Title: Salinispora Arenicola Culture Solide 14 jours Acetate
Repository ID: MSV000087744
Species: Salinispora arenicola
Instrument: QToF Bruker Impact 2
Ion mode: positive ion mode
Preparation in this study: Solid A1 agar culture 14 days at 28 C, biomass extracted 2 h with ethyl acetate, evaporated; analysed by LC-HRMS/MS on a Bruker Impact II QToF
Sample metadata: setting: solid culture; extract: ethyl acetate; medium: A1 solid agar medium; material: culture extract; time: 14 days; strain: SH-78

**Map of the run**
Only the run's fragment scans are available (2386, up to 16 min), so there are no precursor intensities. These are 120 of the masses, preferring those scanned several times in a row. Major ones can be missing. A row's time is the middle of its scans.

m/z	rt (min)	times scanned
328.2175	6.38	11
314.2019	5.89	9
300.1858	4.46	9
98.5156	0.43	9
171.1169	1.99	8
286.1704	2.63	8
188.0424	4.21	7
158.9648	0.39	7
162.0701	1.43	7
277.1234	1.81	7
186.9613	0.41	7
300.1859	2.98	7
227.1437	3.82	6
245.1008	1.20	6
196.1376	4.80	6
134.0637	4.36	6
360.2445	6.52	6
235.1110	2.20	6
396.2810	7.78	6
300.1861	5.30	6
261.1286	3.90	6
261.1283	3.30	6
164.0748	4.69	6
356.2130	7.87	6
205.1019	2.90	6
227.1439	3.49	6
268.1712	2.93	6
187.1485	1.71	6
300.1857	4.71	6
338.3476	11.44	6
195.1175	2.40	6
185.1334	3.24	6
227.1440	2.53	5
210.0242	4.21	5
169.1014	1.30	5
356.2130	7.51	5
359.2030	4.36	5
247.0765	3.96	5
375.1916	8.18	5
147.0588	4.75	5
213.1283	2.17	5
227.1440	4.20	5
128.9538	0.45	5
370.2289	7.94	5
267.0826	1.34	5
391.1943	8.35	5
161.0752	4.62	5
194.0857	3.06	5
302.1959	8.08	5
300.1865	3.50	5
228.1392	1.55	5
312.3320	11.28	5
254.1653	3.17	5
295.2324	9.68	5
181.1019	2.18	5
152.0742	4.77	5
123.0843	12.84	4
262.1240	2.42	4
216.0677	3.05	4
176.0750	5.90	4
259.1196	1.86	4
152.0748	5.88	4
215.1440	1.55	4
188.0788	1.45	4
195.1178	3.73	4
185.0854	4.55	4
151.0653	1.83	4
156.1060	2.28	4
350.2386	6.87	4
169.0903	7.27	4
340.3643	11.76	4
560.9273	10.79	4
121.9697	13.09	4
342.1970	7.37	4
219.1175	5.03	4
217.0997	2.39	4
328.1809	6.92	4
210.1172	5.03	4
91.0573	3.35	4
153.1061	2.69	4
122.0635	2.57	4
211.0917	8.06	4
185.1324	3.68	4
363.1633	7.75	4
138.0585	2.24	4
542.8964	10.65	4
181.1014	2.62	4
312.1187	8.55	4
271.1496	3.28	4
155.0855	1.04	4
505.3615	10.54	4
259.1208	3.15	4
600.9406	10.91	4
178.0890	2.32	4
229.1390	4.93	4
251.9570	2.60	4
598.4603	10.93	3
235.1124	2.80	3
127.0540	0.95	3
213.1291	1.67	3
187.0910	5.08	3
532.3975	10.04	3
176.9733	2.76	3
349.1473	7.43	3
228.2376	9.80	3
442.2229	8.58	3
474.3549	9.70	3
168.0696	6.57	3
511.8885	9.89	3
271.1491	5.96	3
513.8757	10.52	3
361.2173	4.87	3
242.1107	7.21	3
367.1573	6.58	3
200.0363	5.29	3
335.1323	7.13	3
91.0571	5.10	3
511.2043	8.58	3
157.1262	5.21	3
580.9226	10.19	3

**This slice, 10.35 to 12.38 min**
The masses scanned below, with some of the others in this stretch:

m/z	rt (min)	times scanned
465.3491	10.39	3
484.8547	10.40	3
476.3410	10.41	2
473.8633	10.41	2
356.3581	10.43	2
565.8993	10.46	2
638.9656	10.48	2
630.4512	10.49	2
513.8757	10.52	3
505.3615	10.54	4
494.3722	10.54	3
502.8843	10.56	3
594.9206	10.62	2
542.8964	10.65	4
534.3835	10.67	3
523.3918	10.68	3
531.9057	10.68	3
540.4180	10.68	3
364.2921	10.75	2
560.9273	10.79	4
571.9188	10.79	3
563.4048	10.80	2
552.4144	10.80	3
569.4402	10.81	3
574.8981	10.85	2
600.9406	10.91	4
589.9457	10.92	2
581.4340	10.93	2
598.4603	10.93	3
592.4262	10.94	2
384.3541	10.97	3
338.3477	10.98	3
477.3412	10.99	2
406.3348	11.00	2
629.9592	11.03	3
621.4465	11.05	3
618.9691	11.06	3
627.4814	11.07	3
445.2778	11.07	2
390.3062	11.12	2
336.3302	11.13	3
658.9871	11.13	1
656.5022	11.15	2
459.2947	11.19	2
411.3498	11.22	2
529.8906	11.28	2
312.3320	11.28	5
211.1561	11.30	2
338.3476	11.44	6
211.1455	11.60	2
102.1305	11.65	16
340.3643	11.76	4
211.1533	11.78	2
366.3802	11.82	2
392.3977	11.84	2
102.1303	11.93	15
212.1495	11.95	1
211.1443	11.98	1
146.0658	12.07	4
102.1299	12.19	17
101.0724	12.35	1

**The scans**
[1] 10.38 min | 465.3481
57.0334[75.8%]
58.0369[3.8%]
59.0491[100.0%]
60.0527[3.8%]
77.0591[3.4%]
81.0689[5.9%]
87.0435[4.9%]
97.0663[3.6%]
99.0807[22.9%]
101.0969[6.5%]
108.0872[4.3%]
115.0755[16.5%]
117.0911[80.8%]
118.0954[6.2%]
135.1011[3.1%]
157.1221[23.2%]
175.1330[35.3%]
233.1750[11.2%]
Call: Tentative composition C24H49O8+. (p = 0.63).
Candidates, with the chance of each:
- PPG (8), CC(O)COC(C)COC(C)COC(C)COC(C)COC(C)COC(C)COC(C)CO as [M+H-H2O]+ 0.21
- C=CCOCC(C)OCC(C)OCC(C)OCC(C)OCC(C)OCC(C)OCC(C)O as [M+H]+ (in silico) 0.03
- none of these 0.76

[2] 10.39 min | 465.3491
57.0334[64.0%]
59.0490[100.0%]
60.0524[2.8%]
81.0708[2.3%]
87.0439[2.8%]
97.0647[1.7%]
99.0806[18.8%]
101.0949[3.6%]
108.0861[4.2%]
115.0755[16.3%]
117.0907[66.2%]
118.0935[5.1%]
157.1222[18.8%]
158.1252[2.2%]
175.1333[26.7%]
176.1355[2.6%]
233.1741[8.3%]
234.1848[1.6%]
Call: Peaks explained: 117.0907 C6H13O2+, 59.0490 C3H7O+, 57.0334 C3H5O+. Tentative composition C24H49O8+. (p = 0.63).
Candidates, with the chance of each:
- PPG (8), CC(O)COC(C)COC(C)COC(C)COC(C)COC(C)COC(C)COC(C)CO as [M+H-H2O]+ 0.21
- C=CCOCC(C)OCC(C)OCC(C)OCC(C)OCC(C)OCC(C)OCC(C)O as [M+H]+ (in silico) 0.03
- none of these 0.76

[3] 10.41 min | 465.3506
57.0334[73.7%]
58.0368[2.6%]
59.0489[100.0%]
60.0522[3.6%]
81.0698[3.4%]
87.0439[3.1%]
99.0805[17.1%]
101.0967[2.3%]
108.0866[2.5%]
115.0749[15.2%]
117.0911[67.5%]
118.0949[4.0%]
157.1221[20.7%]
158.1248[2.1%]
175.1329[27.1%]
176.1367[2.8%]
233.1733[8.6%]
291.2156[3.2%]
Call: Assigned ions: 59.0489 C3H7O+, 57.0334 C3H5O+. Tentative composition C24H49O8+. (p = 0.63).
Candidates, with the chance of each:
- PPG (8), CC(O)COC(C)COC(C)COC(C)COC(C)COC(C)COC(C)COC(C)CO as [M+H-H2O]+ 0.21
- C=CCOCC(C)OCC(C)OCC(C)OCC(C)OCC(C)OCC(C)OCC(C)O as [M+H]+ (in silico) 0.03
- none of these 0.76

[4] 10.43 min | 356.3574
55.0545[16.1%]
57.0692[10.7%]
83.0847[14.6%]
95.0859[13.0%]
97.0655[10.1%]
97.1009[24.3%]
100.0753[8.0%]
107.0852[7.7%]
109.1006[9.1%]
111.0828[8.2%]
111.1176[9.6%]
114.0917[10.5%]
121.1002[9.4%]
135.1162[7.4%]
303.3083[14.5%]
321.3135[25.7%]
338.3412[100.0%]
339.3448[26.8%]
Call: Neutral losses: H2O to 338.3412. Likely formula C22H45NO2 ([M+H]+, ion C22H46NO2+). (p = 0.86)

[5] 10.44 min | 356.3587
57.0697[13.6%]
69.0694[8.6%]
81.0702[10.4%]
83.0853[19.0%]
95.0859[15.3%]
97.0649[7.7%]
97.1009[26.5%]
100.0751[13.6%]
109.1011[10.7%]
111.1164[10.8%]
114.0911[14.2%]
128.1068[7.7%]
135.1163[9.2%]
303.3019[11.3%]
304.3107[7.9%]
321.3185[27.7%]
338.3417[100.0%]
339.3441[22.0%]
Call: Neutral losses: H2O + NH3 to 321.3185. Likely formula C22H45NO2 ([M+H]+, ion C22H46NO2+). (p = 0.86)

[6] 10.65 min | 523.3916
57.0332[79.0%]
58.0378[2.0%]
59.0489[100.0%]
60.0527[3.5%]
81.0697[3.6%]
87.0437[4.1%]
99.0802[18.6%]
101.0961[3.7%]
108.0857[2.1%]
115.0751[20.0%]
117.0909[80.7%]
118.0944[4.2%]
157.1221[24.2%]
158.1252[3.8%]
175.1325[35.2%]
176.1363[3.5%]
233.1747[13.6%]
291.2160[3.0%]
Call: Tentative composition C27H55O9+. This ion alone may not settle the call. (p = 0.89)

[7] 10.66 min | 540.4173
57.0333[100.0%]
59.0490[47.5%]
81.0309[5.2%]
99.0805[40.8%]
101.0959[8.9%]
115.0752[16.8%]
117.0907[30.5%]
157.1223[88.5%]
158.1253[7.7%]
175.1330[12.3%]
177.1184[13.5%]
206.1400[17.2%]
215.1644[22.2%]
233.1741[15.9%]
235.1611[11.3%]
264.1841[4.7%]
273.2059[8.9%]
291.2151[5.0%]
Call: Likely formula C27H54O9 ([M+NH4]+, ion C27H58NO9+). A better scan would help confirm this. (p = 0.84).
Candidates for C27H54O9 [M+NH4]+, with the chance of each:
- C=CCOCC(C)OCC(C)OCC(C)OCC(C)OCC(C)OCC(C)OCC(C)OCC(C)O (in silico) 0.16
- none of these 0.84

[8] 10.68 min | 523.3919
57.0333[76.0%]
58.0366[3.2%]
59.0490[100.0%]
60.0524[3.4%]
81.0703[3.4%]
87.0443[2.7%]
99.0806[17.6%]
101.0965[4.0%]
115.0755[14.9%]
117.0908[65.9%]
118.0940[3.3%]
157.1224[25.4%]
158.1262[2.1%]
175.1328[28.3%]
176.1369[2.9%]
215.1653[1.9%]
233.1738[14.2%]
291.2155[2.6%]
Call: Appears at about the same time as scan 7, and the two masses fit one molecule, C27H54O9, as [M+NH4]+ there and [M+H]+ here. The ion is then C27H55O9+.

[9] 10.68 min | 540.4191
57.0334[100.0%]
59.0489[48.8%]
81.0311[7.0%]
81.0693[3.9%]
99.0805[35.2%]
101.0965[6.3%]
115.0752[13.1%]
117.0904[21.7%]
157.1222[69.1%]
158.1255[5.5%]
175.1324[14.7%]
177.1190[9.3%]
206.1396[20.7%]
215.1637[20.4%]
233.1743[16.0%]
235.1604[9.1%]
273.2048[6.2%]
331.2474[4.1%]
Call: The ion is C27H58NO9+. A better scan would help confirm this. (p = 0.93)

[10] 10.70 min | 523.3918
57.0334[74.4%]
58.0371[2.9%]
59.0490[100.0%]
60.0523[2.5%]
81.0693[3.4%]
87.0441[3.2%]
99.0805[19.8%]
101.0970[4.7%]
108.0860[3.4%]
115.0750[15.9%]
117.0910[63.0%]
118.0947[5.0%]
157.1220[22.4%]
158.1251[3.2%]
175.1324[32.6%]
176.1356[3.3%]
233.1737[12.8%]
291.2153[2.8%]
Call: Appears at about the same time as scan 7, and together they fit one molecule, C27H54O9, as [M+NH4]+ there and [M+H]+ here. That would make the ion C27H55O9+.

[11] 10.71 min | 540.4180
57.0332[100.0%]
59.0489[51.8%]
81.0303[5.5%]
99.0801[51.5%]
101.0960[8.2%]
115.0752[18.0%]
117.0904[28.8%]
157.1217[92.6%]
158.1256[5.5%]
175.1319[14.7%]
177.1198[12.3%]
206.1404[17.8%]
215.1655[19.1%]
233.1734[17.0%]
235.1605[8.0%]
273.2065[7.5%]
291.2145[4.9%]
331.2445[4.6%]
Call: Likely formula C27H54O9 ([M+NH4]+, ion C27H58NO9+). (p = 0.86).
Candidates for C27H54O9 [M+NH4]+, with the chance of each:
- C=CCOCC(C)OCC(C)OCC(C)OCC(C)OCC(C)OCC(C)OCC(C)OCC(C)O (in silico) 0.19
- C=CCOC(C)COC(C)COC(C)COC(C)COC(C)COC(C)COC(C)COC(C)CO (in silico) 0.03
- none of these 0.78

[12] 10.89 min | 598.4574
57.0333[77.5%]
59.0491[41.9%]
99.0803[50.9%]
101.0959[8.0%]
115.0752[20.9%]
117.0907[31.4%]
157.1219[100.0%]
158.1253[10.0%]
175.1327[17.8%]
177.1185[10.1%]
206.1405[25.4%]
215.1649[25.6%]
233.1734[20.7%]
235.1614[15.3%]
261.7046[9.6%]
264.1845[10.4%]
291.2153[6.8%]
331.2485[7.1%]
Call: Tentative composition C30H64NO10+. (p = 0.58).
Candidates for C30H60O10 [M+NH4]+, with the chance of each:
- C=CCOCC(C)OCC(C)OCC(C)OCC(C)OCC(C)OCC(C)OCC(C)OCC(C)OCC(C)O (in silico) 0.11
- none of these 0.89

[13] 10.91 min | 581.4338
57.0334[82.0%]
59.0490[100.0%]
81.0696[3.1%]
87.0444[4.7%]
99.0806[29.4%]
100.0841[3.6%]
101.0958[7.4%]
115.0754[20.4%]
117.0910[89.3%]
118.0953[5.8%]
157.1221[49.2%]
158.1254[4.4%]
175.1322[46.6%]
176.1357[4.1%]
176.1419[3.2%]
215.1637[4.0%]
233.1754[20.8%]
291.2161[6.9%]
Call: The ion is C30H61O10+. (p = 0.96)

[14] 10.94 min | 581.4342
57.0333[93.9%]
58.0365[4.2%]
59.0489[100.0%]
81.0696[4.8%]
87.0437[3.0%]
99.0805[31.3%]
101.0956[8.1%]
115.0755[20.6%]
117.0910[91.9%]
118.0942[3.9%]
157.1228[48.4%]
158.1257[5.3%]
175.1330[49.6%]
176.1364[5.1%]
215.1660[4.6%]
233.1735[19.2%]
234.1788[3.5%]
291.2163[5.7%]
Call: The ion is C30H61O10+. (p = 0.96) Likely class: Organooxygen compounds.

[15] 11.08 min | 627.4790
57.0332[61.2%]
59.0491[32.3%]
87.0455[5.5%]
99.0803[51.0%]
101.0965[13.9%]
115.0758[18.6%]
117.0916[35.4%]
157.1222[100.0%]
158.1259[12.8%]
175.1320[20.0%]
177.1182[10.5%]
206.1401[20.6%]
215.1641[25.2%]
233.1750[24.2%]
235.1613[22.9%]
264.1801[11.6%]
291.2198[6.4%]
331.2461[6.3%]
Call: Tentative composition C32H67O11+. This spectrum alone may not be enough to confirm it. (p = 0.54).
Candidates for C32H66O11 [M+H]+, with the chance of each:
- CCCCCCCCCCCCOCCOCCOCCOCCOCCOCCOCCOCCOCCOCCO 0.20
- none of these 0.80

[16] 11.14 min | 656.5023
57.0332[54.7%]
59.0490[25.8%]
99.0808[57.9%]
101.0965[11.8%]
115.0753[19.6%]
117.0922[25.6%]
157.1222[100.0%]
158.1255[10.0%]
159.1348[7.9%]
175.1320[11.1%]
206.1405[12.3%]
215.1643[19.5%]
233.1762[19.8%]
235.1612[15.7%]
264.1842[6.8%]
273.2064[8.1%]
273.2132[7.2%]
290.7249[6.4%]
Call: Peaks explained: 157.1222 C9H17O2+, 99.0808 C6H11O+. Likely formula C33H66O11 ([M+NH4]+, ion C33H70NO11+). (p = 0.93).
Candidates for C33H66O11 [M+NH4]+, with the chance of each:
- C=CCOC(C)COC(C)COC(C)COC(C)COC(C)COC(C)COC(C)COC(C)COC(C)COC(C)CO (in silico) 0.09
- C=CCOCC(C)OCC(C)OCC(C)OCC(C)OCC(C)OCC(C)OCC(C)OCC(C)OCC(C)OCC(C)O (in silico) 0.08
- C=CCOCCCOCCCOCCCOCCCOCCCOCCCOCCCOCCCOCCCOCC(C)O 0.04
- CCC(C)(C)C(=O)OCC(C)OCC(C)OCC(C)OCC(C)OCC(C)OCC(C)OCC(C)OCC(C)OCC(C)O 0.03
- none of these 0.76

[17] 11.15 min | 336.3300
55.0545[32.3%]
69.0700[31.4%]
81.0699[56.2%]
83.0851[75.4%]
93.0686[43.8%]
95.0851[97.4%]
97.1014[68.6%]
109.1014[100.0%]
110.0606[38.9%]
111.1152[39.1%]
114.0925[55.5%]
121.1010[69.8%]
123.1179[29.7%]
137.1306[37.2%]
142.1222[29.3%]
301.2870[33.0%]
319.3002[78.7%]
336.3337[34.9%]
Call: Neutral losses: NH3 to 319.3002. Fragments: 109.1014 C8H13+, 95.0851 C7H11+. Likely formula C22H41NO ([M+H]+, ion C22H42NO+). (p = 0.90)

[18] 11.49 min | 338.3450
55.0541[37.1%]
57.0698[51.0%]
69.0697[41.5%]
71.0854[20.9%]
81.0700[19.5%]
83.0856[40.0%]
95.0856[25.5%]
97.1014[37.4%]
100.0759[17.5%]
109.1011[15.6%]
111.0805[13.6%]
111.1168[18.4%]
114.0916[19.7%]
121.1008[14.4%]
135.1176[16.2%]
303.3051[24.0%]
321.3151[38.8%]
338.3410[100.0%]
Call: Neutral losses: NH3 to 321.3151, H2O + NH3 to 303.3051. Peaks explained: 83.0856 C6H11+, 69.0697 C5H9+, 57.0698 C4H9+. Likely formula C22H43NO ([M+H]+, ion C22H44NO+). (p = 0.72)

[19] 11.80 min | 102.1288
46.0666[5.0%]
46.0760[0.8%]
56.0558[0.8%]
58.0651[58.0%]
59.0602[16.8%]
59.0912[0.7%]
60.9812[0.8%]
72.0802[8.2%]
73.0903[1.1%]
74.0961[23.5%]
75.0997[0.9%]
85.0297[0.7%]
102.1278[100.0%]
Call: Neutral losses: C2H4 to 74.0961. Assigned ions: 74.0961 C4H12N+, 72.0802 C4H10N+, 58.0651 C3H8N+. Likely Triethylamine, CCN(CC)CC (C6H15N, [M+H]+). (p = 0.82). Likely class: Organonitrogen compounds.
Candidates for C6H15N [M+H]+, with the chance of each:
- Triethylamine, CCN(CC)CC 0.82
- none of these 0.18

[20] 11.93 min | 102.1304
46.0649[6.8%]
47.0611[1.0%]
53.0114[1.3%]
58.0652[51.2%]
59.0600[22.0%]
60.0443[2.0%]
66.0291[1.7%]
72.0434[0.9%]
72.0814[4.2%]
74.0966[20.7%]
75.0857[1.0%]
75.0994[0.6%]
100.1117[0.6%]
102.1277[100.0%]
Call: Likely formula C6H15N ([M+H]+, ion C6H16N+). (p = 0.91).
Candidates for C6H15N [M+H]+, with the chance of each:
- Triethylamine, CCN(CC)CC 0.36
- hexylamine, CCCCCCN 0.27
- none of these 0.37

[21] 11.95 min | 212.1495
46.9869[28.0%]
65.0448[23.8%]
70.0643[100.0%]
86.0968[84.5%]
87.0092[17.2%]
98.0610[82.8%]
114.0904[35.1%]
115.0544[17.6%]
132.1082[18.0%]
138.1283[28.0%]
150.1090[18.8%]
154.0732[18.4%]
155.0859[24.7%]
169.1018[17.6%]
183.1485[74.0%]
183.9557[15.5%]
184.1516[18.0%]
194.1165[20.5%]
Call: [M+H]+ of C11H18N2O2; a weak lead is Cyclo(proline-leucine), CC(C)CC1NC(=O)C2CCCN2C1=O or something close to it. The selected precursor is its M+1 isotope peak. (p = 0.70)

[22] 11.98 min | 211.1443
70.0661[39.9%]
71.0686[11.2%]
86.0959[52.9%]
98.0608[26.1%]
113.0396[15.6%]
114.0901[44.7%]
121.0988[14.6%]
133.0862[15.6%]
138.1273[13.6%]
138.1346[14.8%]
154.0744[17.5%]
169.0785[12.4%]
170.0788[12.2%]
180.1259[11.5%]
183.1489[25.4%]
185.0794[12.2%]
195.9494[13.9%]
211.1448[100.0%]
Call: [M+H]+ of C11H18N2O2; a weak lead is Cyclo(proline-leucine), CC(C)CC1NC(=O)C2CCCN2C1=O or something close to it.

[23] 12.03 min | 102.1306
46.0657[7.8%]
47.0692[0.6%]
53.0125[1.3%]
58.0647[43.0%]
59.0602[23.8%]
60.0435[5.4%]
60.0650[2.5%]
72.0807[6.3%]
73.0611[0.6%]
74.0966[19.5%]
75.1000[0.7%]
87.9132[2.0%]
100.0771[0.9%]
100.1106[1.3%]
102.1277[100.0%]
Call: Likely formula C6H15N ([M+H]+, ion C6H16N+). (p = 0.91).
Candidates for C6H15N [M+H]+, with the chance of each:
- Triethylamine, CCN(CC)CC 0.36
- hexylamine, CCCCCCN 0.27
- none of these 0.37

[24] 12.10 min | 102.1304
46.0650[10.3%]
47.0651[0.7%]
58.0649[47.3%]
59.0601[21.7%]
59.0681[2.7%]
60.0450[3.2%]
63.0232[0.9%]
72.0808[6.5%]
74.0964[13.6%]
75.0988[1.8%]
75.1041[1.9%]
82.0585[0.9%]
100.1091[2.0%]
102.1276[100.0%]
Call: Fragment formulas: 74.0964 C4H12N+, 72.0808 C4H10N+, 58.0649 C3H8N+, 46.0650 C2H8N+. Likely formula C6H15N ([M+H]+, ion C6H16N+). (p = 0.90).
Candidates for C6H15N [M+H]+, with the chance of each:
- Triethylamine, CCN(CC)CC 0.36
- hexylamine, CCCCCCN 0.27
- none of these 0.37

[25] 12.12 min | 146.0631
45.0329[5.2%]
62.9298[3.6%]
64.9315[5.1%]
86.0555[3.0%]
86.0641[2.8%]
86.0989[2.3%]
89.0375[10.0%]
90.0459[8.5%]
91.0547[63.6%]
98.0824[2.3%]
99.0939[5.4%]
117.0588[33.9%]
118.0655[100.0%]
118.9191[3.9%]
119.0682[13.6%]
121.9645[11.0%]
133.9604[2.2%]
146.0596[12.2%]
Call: Neutral losses: CO to 118.0655. Tentative composition C9H8NO+. A better scan would help confirm this. (p = 0.61)

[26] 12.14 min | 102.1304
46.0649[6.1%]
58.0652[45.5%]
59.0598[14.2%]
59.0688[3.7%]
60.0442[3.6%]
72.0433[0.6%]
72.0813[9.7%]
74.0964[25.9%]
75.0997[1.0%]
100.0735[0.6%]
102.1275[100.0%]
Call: Likely formula C6H15N ([M+H]+, ion C6H16N+). (p = 0.90).
Candidates for C6H15N [M+H]+, with the chance of each:
- Triethylamine, CCN(CC)CC 0.36
- hexylamine, CCCCCCN 0.27
- none of these 0.37

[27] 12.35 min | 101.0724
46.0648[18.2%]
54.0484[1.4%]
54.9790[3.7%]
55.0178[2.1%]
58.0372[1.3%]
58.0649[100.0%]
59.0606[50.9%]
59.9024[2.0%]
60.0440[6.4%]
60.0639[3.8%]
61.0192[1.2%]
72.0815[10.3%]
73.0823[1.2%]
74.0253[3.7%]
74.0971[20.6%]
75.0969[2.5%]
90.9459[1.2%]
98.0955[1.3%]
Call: Neutral losses: C2H2O to 59.0606, HNCO to 58.0649. Tentative composition C4H9N2O+. (p = 0.81)

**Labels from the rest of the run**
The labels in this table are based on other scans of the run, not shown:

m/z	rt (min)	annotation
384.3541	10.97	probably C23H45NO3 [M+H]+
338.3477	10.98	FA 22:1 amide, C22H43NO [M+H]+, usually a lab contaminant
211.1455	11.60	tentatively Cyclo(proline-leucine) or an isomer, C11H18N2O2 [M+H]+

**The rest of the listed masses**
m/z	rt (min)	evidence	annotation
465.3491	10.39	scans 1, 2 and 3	tentatively C24H49O8+
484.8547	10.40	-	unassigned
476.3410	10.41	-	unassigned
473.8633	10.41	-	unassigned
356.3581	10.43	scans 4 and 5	probably C22H45NO2 [M+H]+
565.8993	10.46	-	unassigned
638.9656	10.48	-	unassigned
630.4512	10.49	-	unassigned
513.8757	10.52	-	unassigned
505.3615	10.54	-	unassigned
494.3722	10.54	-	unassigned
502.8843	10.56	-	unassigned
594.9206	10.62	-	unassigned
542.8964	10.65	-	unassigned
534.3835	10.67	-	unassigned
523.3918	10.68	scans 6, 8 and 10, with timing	probably [M+H]+ of the molecule that gives 540.4180 (C27H54O9)
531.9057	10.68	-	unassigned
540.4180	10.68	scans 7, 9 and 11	probably C27H54O9 [M+NH4]+
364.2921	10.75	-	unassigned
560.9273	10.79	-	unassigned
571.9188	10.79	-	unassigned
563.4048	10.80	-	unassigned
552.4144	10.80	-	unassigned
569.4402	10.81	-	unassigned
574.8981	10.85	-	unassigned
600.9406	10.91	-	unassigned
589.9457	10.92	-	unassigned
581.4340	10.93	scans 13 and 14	C30H61O10+
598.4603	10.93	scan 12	tentatively C30H64NO10+
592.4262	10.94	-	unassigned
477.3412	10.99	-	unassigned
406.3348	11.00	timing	probably [M+Na]+ of the molecule that gives 384.3541 (C23H45NO3)
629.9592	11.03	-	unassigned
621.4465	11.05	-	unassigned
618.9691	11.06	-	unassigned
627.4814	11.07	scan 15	tentatively C32H67O11+
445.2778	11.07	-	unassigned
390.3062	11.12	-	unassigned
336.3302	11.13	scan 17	probably C22H41NO [M+H]+
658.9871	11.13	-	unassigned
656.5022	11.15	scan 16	probably C33H66O11 [M+NH4]+
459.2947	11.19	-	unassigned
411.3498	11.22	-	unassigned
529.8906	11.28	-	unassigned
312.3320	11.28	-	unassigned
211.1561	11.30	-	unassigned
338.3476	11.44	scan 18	probably C22H43NO [M+H]+
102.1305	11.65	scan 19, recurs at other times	likely Triethylamine, C6H15N [M+H]+, usually a lab contaminant (perhaps background, or a peak's tail)
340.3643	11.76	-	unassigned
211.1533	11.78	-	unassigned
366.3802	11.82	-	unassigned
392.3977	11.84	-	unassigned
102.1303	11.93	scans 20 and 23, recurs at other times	probably C6H15N [M+H]+ (perhaps background, or a peak's tail)
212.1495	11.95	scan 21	perhaps an isotope peak of C11H19N2O2+
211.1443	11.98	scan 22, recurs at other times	tentatively Cyclo(proline-leucine) or an isomer, C11H18N2O2 [M+H]+ (perhaps background, or a peak's tail)
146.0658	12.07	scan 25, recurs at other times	tentatively C9H8NO+ (perhaps background, or a peak's tail)
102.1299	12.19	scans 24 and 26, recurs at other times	probably C6H15N [M+H]+ (perhaps background, or a peak's tail)
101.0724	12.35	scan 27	tentatively C4H9N2O+

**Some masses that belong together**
- At 10.68 min, 2 masses probably come from one molecule, C27H54O9: 540.4180 [M+NH4]+ and 523.3918 [M+H]+.
- At 10.97 min, 2 masses probably come from one molecule, C23H45NO3: 384.3541 [M+H]+ and 406.3348 [M+Na]+.